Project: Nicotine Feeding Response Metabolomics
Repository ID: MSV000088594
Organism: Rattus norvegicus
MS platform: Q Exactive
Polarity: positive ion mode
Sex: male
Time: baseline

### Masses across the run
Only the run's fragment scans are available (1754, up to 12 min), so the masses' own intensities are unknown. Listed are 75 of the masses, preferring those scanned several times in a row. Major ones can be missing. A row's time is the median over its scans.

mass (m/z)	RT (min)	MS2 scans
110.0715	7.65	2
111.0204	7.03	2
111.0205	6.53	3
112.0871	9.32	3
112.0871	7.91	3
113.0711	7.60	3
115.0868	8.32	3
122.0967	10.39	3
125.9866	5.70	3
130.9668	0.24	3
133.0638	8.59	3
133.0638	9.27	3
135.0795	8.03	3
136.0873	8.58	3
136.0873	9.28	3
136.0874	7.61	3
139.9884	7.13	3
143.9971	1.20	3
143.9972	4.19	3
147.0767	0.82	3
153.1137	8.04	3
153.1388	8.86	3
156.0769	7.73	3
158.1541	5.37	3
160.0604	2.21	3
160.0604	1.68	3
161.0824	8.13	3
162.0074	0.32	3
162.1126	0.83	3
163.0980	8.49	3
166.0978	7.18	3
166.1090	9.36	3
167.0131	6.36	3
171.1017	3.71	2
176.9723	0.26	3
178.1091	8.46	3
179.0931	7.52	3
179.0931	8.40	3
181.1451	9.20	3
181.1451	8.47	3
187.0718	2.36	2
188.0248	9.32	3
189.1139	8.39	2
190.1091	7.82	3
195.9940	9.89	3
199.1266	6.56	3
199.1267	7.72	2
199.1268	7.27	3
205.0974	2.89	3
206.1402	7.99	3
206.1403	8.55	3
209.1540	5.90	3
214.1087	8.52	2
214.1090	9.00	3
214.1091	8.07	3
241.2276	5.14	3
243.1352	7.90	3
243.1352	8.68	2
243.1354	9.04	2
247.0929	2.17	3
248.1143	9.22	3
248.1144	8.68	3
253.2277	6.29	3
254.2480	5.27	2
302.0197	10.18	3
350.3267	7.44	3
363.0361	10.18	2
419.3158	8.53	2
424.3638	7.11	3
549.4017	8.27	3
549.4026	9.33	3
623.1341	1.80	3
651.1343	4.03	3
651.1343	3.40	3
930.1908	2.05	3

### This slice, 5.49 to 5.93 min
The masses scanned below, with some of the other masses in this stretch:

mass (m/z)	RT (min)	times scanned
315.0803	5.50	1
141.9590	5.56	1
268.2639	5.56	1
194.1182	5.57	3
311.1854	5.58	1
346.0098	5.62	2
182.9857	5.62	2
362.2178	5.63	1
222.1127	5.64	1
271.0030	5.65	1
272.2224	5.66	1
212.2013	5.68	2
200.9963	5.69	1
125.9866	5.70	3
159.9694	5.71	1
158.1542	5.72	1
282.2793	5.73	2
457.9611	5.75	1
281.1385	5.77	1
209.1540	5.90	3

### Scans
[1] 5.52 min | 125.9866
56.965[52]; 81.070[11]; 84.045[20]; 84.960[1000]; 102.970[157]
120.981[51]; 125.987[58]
Probably not a sample metabolite as such: calcium adduct ion, CaC3H4NO2+. (p = 0.65)

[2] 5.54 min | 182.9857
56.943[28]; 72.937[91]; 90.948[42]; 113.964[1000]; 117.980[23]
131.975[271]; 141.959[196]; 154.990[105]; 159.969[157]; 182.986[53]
Likely inorganic or metal-containing ion. (p = 0.80)

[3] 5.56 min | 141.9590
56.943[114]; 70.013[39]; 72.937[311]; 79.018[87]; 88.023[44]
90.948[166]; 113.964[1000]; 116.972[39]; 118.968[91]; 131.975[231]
Likely inorganic or metal-containing ion. (p = 0.80)

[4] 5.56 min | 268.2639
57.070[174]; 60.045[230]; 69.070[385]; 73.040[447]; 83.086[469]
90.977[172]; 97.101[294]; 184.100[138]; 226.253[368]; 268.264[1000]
Ion formula probably C17H34NO+. The call may need more than this one scan. (p = 0.64).
Ranked candidates for C17H33NO [M+H]+: 20% N-[(E)-pentadec-2-enyl]acetamide, CCCCCCCCCCCCC=CCNC(C)=O; 80% not listed
Fragment ions: 57.070 = C4H9+; 60.045 = C2H6NO+; 69.070 = C5H9+; 83.086 = C6H11+; 97.101 = C7H13+; 226.253 = C15H32N+; 268.264 = C17H34NO+ (precursor)

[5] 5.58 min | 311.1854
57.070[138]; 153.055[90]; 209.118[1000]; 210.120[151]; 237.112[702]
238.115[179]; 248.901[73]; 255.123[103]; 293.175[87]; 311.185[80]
Likely formula C17H26O5 ([M+H]+, ion C17H27O5+). (p = 0.79).
Fragment ions: 57.070 = C4H9+; 153.055 = C8H9O3+; 209.118 = C12H17O3+; 237.112 = C13H17O4+; 255.123 = C13H19O5+; 293.175 = C17H25O4+; 311.185 = C17H27O5+ (precursor)

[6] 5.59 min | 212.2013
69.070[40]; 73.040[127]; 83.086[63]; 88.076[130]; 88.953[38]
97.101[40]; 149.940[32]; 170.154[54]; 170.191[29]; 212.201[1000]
Likely formula C13H25NO ([M+H]+, ion C13H26NO+). (p = 0.81).
Ranked candidates for C13H25NO [M+H]+: 27% N-Ethyl-4-menthane-3-carboxamide, CCNC(=O)C1CC(C)CCC1C(C)C; 73% not listed
Fragment ions: 69.070 = C5H9+; 83.086 = C6H11+; 88.076 = C4H10NO+; 97.101 = C7H13+; 170.154 = C10H20NO+; 170.191 = C11H24N+; 212.201 = C13H26NO+ (precursor)

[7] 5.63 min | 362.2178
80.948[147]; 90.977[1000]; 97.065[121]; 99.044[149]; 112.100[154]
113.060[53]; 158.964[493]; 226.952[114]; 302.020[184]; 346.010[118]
Ion formula probably C17H32NO7+. A better scan would help confirm this. Much of the strong signal is not assigned to this ion.

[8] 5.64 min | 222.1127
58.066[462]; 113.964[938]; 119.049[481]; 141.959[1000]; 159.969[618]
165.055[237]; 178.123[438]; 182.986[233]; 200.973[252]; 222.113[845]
Ion formula probably C12H16NO3+. Much of the strong signal is not assigned to this ion.

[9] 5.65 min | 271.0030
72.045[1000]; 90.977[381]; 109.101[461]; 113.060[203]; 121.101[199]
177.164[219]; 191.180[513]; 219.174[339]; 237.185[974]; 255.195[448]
Ion formula probably C10H11N2OS3+. A better scan would help confirm this. Much of the strong signal is not assigned to this ion.

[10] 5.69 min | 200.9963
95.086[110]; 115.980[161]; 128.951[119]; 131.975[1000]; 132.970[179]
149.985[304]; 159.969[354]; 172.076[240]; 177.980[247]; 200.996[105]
Likely inorganic or metal-containing ion. (p = 0.80)

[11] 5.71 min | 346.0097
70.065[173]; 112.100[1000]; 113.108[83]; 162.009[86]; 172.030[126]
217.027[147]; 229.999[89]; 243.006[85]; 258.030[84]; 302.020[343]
Neutral losses: CO2 to 302.020. By mass alone: 113.108 C6H13N2+, 70.065 C4H8N+. Commonly read as 70.065 (proline immonium), though other structures fit.

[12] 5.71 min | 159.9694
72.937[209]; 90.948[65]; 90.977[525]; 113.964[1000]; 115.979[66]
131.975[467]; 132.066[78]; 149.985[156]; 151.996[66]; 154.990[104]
Likely inorganic or metal-containing ion. (p = 0.80)

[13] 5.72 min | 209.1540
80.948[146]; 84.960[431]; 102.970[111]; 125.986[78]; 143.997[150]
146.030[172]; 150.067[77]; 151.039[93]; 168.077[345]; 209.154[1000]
Ion formula probably C13H21O2+. The call may need more than this one scan. Much of the strong signal is not assigned to this ion.

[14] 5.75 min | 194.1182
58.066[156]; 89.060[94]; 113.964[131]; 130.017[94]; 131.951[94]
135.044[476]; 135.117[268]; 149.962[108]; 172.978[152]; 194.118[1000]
Likely formula C11H15NO2 ([M+H]+, ion C11H16NO2+). A better scan would help confirm this. (p = 0.75).
Fragment ions: 58.066 = C3H8N+; 135.044 = C8H7O2+; 135.117 = C10H15+; 194.118 = C11H16NO2+ (precursor)

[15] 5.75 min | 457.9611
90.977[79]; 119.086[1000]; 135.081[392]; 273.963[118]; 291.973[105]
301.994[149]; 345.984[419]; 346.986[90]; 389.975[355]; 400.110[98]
Likely inorganic or metal-containing ion. A better scan would help confirm this. (p = 0.78)

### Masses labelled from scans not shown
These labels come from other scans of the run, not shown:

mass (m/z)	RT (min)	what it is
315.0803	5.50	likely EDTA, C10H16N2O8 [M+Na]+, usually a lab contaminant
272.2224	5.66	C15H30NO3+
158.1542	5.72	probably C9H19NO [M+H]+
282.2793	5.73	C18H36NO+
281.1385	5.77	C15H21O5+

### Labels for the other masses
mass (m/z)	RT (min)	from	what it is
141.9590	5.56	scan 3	probably an inorganic or metal-containing ion
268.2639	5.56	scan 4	tentatively C17H34NO+
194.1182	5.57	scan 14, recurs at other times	probably C11H15NO2 [M+H]+ (perhaps background, or a peak's tail)
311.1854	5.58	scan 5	probably C17H26O5 [M+H]+
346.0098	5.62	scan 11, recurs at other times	unknown (perhaps background, or a peak's tail)
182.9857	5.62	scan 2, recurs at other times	probably an inorganic or metal-containing ion (perhaps background, or a peak's tail)
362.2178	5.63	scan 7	tentatively C17H32NO7+ (the spectrum may be mixed)
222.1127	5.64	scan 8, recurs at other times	tentatively C12H16NO3+ (the spectrum may be mixed) (perhaps background, or a peak's tail)
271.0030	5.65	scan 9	tentatively C10H11N2OS3+ (the spectrum may be mixed)
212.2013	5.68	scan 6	probably C13H25NO [M+H]+
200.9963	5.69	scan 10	probably an inorganic or metal-containing ion
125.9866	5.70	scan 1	probably a calcium adduct ion
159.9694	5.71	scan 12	probably an inorganic or metal-containing ion
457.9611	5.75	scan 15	probably an inorganic or metal-containing ion
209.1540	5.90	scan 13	tentatively C13H21O2+ (the spectrum may be mixed)